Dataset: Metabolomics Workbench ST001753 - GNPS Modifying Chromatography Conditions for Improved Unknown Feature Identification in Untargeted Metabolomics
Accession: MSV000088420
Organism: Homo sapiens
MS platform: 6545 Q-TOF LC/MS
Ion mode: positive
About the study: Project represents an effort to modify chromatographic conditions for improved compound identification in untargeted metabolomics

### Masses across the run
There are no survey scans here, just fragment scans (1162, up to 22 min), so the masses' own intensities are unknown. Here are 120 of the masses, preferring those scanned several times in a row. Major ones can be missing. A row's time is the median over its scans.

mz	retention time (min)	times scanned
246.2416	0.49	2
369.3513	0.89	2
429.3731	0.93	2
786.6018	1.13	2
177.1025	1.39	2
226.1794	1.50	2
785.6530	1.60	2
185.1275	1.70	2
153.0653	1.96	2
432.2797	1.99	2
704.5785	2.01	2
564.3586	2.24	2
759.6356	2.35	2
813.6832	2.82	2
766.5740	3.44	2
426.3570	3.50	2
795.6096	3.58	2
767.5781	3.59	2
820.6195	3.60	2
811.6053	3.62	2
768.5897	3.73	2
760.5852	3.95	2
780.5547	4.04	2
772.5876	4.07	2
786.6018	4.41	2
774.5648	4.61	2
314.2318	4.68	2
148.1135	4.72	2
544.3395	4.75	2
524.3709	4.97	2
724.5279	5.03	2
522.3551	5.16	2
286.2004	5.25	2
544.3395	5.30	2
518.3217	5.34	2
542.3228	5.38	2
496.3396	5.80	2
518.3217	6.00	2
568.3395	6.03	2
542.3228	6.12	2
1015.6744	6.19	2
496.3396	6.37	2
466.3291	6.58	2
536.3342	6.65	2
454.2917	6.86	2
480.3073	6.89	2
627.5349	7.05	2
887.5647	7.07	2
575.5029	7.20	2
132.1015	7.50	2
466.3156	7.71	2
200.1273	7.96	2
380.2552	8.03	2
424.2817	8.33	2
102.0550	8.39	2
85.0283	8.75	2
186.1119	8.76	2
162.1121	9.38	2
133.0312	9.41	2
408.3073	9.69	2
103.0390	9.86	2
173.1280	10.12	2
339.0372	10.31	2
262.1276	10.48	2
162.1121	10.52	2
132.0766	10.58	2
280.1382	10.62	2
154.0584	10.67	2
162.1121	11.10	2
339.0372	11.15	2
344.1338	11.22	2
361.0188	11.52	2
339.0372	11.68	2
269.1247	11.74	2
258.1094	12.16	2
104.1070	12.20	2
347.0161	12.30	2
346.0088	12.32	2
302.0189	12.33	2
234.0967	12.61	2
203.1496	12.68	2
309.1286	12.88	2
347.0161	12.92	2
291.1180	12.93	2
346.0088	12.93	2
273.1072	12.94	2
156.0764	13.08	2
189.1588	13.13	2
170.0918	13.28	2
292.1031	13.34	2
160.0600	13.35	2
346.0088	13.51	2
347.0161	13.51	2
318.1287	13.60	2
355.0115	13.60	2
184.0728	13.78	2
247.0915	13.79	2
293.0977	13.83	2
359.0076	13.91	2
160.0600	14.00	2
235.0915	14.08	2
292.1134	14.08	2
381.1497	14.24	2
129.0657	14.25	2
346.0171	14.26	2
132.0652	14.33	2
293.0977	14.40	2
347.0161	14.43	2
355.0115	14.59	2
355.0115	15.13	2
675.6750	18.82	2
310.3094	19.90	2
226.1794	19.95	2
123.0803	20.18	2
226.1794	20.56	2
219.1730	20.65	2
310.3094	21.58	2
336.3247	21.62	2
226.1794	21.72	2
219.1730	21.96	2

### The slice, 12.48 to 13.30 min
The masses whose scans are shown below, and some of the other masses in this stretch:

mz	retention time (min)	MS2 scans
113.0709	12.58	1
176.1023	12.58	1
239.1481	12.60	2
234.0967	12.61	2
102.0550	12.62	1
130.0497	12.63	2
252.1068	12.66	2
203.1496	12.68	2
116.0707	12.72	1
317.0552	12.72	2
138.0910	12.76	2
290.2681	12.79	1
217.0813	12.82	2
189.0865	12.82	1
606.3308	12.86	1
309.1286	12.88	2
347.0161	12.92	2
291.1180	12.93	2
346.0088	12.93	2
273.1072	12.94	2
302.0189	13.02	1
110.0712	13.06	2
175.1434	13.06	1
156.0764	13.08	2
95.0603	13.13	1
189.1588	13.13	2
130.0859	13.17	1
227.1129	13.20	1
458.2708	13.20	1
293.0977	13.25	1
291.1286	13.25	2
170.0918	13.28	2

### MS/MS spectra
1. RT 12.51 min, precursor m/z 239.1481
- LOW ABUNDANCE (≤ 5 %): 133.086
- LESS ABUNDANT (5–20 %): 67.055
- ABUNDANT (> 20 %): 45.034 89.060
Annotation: [M+H]+ of C10H22O6; probably pentaethylene glycol, OCCOCCOCCOCCOCCO or a near isomer. Estimated probability 0.80.
Chance of each structure for C10H22O6 [M+H]+: 33% pentaethylene glycol, OCCOCCOCCOCCOCCO; 67% not listed

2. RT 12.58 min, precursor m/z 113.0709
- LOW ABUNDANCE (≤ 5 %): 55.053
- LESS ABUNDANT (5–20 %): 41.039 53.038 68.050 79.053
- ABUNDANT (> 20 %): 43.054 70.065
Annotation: C5H9N2O+; most likely C5H8N2O as [M+H]+. No structure assigned. Estimated probability 0.95.

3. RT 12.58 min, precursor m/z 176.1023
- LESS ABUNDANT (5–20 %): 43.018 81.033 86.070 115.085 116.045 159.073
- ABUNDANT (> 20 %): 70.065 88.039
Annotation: [M+H]+ of C6H13N3O3; best candidate, uncertain: Citrulline, NC(=O)NCCCC(N)C(=O)O. Estimated probability 0.61. Likely class: Carboxylic acids and derivatives.
Chance of each structure for C6H13N3O3 [M+H]+: 61% Citrulline, NC(=O)NCCCC(N)C(=O)O; 39% not listed

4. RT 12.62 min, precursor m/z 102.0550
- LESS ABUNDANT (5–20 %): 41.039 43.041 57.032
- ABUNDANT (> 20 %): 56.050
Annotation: Losses from the precursor: CH2O2 to 56.050. Fragment formulas: 56.050 C3H6N+, 41.039 C3H5+. C4H8NO2+; most likely C4H7NO2 as [M+H]+. No structure assigned. Estimated probability 0.84.
Chance of each structure for C4H9NO3 [M+H-H2O]+: 11% threonine, CC(O)C(N)C(=O)O; 89% not listed

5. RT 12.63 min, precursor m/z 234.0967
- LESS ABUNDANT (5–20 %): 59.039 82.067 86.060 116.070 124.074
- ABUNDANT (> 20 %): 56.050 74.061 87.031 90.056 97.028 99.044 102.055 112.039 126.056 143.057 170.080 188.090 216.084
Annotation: Losses from the precursor: CH2O2 + H2O to 170.080, C5H8O4 to 102.055. Ion formula C9H16NO6+; adduct and structure open. A better scan would help confirm this. Estimated probability 0.97.

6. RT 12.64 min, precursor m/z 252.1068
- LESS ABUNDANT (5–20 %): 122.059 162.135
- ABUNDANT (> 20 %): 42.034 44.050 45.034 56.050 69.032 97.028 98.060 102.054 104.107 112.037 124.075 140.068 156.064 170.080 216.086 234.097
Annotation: Assigned ions: 234.097 C9H16NO6+, 216.086 C9H14NO5+, 98.060 C5H8NO+. Ion formula C9H18NO7+; adduct and structure open. Estimated probability 0.97.
Chance of each structure for C9H17NO7 [M+H]+: 16% CC(NC(C=O)C(O)C(O)C(O)CO)C(=O)O; 13% CC(OC(C(N)C=O)C(O)C(O)CO)C(=O)O; 7% N-(1-deoxy-fructopyranos-1-yl)-alanine betaine, CC(NCC1(O)OCC(O)C(O)C1O)C(=O)O; 64% not listed

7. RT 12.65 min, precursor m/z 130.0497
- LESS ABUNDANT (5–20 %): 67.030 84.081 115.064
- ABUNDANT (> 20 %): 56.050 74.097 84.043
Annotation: Losses from the precursor: CH2O2 to 84.043, C2H2O3 to 56.050. Peaks explained: 84.043 C4H6NO+, 56.050 C3H6N+. C5H8NO3+; most likely C5H7NO3 as [M+H]+. No structure assigned. Much of the strong signal is not assigned to this ion.

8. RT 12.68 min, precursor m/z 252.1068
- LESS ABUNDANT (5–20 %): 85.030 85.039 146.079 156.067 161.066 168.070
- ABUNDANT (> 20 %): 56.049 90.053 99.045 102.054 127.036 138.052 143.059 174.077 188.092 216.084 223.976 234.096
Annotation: Losses from the precursor: H2O to 234.096, CH2O2 + H2O to 188.092, C6H10O5 to 90.053. Ion formula C9H18NO7+; adduct and structure open. A better scan would help confirm this.

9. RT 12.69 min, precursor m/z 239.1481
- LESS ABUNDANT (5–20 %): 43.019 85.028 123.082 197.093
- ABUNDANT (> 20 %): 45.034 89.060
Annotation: Fragments: 89.060 C4H9O2+, 45.034 C2H5O+. [M+H]+ of C10H22O6; a weak lead is pentaethylene glycol, OCCOCCOCCOCCOCCO or something close to it. Estimated probability 0.51.
Chance of each structure for C10H22O6 [M+H]+: 25% pentaethylene glycol, OCCOCCOCCOCCOCCO; 75% not listed

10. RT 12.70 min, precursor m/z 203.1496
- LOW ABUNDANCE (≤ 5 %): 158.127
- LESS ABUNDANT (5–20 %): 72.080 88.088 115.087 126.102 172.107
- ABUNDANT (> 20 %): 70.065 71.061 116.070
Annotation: C8H18N4O2, seen as [M+H]+. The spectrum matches Symmetric dimethylarginine, CN=C(NC)NCCCC(N)C(=O)O (MSI level 2).

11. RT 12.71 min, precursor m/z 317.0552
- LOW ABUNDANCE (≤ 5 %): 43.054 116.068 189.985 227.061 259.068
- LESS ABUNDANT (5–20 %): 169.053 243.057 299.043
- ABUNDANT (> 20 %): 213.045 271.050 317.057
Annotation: Losses from the precursor: H2O to 299.043, CH2O2 to 271.050. By mass alone: 43.054 C3H7+. Tentative formulas, best first: C10H13N4O6S+ 0.18.

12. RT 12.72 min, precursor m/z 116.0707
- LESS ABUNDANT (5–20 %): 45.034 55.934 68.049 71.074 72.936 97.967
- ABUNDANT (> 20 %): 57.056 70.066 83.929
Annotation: Ion formula C5H10NO2+; adduct and structure open. Estimated probability 0.98. Likely class: Carboxylic acids and derivatives. May be an in-source fragment.

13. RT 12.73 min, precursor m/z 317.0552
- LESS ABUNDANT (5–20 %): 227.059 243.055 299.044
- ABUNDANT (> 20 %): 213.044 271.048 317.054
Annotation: Losses from the precursor: H2O to 299.044, C2H2O3 to 243.055. Tentative formulas, best first: C10H13N4O6S+ 0.23.

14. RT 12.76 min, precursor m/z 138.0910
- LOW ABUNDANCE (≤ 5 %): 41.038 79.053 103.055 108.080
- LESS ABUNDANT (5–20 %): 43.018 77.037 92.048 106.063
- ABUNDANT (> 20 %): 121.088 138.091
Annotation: Losses from the precursor: C2H6O to 92.048. Ion formula C8H12NO+; adduct and structure open. A better scan would help confirm this. Estimated probability 0.98.
Chance of each structure for C8H12NO [M]+: 17% 1-hydroxy-3,4,5-trimethylpyridin-1-ium, Cc1c[n+](O)cc(C)c1C; 15% 1-hydroxy-2,3,6-trimethylpyridin-1-ium, Cc1ccc(C)[n+](O)c1C; 12% 1-hydroxy-2,3,4-trimethylpyridin-1-ium, Cc1cc[n+](O)c(C)c1C; 10% 1-hydroxy-2,4,6-trimethylpyridin-1-ium, Cc1cc(C)[n+](O)c(C)c1; 3% 1-hydroxy-2,4,5-trimethylpyridin-1-ium, Cc1cc(C)[n+](O)cc1C; 43% not listed

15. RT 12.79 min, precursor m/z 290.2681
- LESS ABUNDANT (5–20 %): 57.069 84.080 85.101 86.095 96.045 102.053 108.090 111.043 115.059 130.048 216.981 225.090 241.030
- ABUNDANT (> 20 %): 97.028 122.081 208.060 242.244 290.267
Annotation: Best ion formula, uncertain: C16H36NO3+.

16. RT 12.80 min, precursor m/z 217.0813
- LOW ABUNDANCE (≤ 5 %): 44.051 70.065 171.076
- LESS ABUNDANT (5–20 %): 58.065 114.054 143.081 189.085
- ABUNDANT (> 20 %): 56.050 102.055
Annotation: C8H13N2O5+; most likely C8H12N2O5 as [M+H]+. No structure assigned. Estimated probability 0.96. Likely class: Carboxylic acids and derivatives.
Chance of each structure: 39% 2-[4-(carboxymethyl)-3-oxopiperazin-1-yl]acetic acid, O=C(O)CN1CCN(CC(=O)O)C(=O)C1 as [M+H]+; 10% Ethylenediaminetriacetic acid, O=C(O)CNCCN(CC(=O)O)CC(=O)O as [M+H-H2O]+; 51% not listed

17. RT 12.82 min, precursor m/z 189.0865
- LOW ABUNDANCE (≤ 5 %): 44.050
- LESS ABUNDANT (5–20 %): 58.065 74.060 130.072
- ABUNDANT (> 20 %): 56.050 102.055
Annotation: Assigned ions: 102.055 C4H8NO2+, 56.050 C3H6N+. C7H13N2O4+; most likely C7H12N2O4 as [M+H]+. No structure assigned. Estimated probability 0.83.
Chance of each structure for C7H12N2O4 [M+H]+: 28% 2-[3-(carboxymethyl)imidazolidin-1-yl]acetic acid, O=C(O)CN1CCN(CC(=O)O)C1; 72% not listed

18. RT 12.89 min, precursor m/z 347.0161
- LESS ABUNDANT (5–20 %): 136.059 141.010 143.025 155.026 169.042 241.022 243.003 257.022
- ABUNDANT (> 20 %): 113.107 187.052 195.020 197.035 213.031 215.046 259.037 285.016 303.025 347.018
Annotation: Losses from the precursor: CO2 to 303.025. By mass alone: 113.107 C6H13N2+.

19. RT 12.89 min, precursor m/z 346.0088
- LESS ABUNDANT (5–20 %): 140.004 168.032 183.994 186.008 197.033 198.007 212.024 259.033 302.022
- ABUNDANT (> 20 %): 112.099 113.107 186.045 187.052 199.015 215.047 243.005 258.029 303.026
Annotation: By mass alone: 113.107 C6H13N2+.

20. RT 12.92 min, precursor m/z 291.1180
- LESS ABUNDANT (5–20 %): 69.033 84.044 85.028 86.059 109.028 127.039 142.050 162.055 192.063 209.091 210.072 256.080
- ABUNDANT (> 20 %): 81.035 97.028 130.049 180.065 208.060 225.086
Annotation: Peaks explained: 225.086 C10H13N2O4+, 208.060 C10H10NO4+, 180.065 C9H10NO3+, 162.055 C9H8NO2+, 130.049 C5H8NO3+, 97.028 C5H5O2+. C11H19N2O7+; most likely C11H18N2O7 as [M+H]+. No structure assigned. Estimated probability 0.73.
Chance of each structure: 25% Chrysopine, NC(=O)CCC1NCC2(OCC(O)C(O)C2O)OC1=O as [M+H]+; 21% NC(=O)CCC(NCC(=O)C(O)C(O)C(O)CO)C(=O)O as [M+H-H2O]+; 54% not listed

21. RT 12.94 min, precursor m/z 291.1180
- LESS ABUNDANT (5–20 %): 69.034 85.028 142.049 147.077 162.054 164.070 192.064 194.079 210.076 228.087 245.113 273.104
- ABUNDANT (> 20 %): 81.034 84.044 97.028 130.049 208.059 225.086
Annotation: Fragments: 208.059 C10H10NO4+, 130.049 C5H8NO3+, 97.028 C5H5O2+. C11H19N2O7+; most likely C11H18N2O7 as [M+H]+. No structure assigned. Estimated probability 0.73.
Chance of each structure: 25% Chrysopine, NC(=O)CCC1NCC2(OCC(O)C(O)C2O)OC1=O as [M+H]+; 21% NC(=O)CCC(NCC(=O)C(O)C(O)C(O)CO)C(=O)O as [M+H-H2O]+; 54% not listed

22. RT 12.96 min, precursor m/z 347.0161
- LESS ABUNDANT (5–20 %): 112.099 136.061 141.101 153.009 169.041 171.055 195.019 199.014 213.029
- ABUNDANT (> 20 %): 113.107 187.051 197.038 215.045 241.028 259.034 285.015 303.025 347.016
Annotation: Losses from the precursor: CO2 to 303.025. By mass alone: 113.107 C6H13N2+.

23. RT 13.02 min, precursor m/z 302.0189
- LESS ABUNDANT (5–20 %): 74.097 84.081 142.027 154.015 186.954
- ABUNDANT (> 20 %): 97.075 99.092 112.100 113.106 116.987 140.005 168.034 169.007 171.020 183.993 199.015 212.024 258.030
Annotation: Losses from the precursor: CO2 to 258.030. By mass alone: 99.092 C5H11N2+, 97.075 C5H9N2+, 84.081 C5H10N+, 74.097 C4H12N+.

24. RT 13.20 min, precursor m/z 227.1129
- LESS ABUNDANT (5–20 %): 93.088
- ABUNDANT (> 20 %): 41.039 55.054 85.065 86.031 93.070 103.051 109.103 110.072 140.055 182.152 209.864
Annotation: C9H15N4O3+; most likely C9H14N4O3 as [M+H]+. No structure assigned. A better scan would help confirm this. Estimated probability 0.78.

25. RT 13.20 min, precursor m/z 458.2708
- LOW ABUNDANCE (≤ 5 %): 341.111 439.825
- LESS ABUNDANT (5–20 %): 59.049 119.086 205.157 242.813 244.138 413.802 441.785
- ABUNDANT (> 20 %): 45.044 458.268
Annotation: By mass alone: 119.086 C9H11+, 59.049 C3H7O+.

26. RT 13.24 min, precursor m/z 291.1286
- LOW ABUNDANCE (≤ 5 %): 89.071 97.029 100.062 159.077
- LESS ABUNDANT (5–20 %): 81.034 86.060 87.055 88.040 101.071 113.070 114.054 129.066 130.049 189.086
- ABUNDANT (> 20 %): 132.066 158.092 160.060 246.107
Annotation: Losses from the precursor: CH3NO to 246.107. [M+H]+ of C10H18N4O6; a weak lead is NC(=O)CN(CCN(CC(=O)O)CC(=O)O)CC(N)=O or something close to it. Estimated probability 0.50.
Chance of each structure for C10H18N4O6 [M+H]+: 46% NC(=O)CN(CCN(CC(=O)O)CC(=O)O)CC(N)=O; 15% NC(=O)CN(CCN(CC(N)=O)CC(=O)O)CC(=O)O; 4% NC(=O)CN(CCN(CNC=O)CC(=O)O)COC=O; 35% not listed

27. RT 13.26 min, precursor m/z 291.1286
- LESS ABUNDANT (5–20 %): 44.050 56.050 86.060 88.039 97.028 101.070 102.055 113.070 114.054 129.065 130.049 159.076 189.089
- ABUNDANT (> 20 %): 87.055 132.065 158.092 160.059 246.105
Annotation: [M+H]+ of C10H18N4O6; a weak lead is NC(=O)CN(CCN(CC(=O)O)CC(=O)O)CC(N)=O or something close to it. Estimated probability 0.50. Likely class: Carboxylic acids and derivatives.
Chance of each structure for C10H18N4O6 [M+H]+: 46% NC(=O)CN(CCN(CC(=O)O)CC(=O)O)CC(N)=O; 15% NC(=O)CN(CCN(CC(N)=O)CC(=O)O)CC(=O)O; 4% NC(=O)CN(CCN(CNC=O)CC(=O)O)COC=O; 35% not listed

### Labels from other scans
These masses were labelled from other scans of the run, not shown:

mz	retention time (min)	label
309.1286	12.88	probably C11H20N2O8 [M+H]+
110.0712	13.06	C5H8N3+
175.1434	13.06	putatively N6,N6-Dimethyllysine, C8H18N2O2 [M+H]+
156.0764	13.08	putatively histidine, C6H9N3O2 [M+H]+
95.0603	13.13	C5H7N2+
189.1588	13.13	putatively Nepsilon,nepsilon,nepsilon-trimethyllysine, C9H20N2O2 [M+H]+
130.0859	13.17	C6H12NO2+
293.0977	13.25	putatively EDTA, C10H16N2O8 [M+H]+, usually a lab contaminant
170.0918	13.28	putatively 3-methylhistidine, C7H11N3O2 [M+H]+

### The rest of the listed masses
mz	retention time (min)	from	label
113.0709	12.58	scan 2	probably C5H8N2O [M+H]+
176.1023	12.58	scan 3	tentatively Citrulline, C6H13N3O3 [M+H]+
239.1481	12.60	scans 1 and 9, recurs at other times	likely pentaethylene glycol or an isomer, C10H22O6 [M+H]+, usually a lab contaminant (perhaps background, or a peak's tail)
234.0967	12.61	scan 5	probably C9H16NO6+
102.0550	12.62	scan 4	probably C4H7NO2 [M+H]+
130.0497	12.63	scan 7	probably C5H7NO3 [M+H]+ (the spectrum may be mixed)
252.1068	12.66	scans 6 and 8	C9H18NO7+
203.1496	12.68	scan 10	putatively Symmetric dimethylarginine, C8H18N4O2 [M+H]+
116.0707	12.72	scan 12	C5H10NO2+
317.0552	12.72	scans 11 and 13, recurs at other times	unassigned (perhaps background, or a peak's tail)
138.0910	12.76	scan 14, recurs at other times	probably C8H12NO+ (perhaps background, or a peak's tail)
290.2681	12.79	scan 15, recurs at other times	tentatively C16H36NO3+ (perhaps background, or a peak's tail)
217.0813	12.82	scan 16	probably C8H12N2O5 [M+H]+
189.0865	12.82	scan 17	probably C7H12N2O4 [M+H]+
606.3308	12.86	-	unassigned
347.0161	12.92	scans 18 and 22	unassigned
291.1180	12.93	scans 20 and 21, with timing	probably [M+H-H2O]+ of the molecule that gives 309.1286 (C11H20N2O8)
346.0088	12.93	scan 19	unassigned
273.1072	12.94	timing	probably [M+H-2H2O]+ of the molecule that gives 309.1286 (C11H20N2O8)
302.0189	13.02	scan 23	unassigned
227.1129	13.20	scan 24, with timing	probably C9H14N4O3 [M+H]+, though it may just be [M+K]+ of the molecule that gives 189.1588 (putatively Nepsilon,nepsilon,nepsilon-trimethyllysine)
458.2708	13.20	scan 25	unassigned
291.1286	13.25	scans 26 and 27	tentatively NC(=O)CN(CCN(CC(=O)O)CC(=O)O)CC(N)=O or an isomer, C10H18N4O6 [M+H]+

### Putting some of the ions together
- At 12.88 min, 3 masses probably come from one molecule, C11H20N2O8: 309.1286 [M+H]+, 291.1180 [M+H-H2O]+ and 273.1072 [M+H-2H2O]+.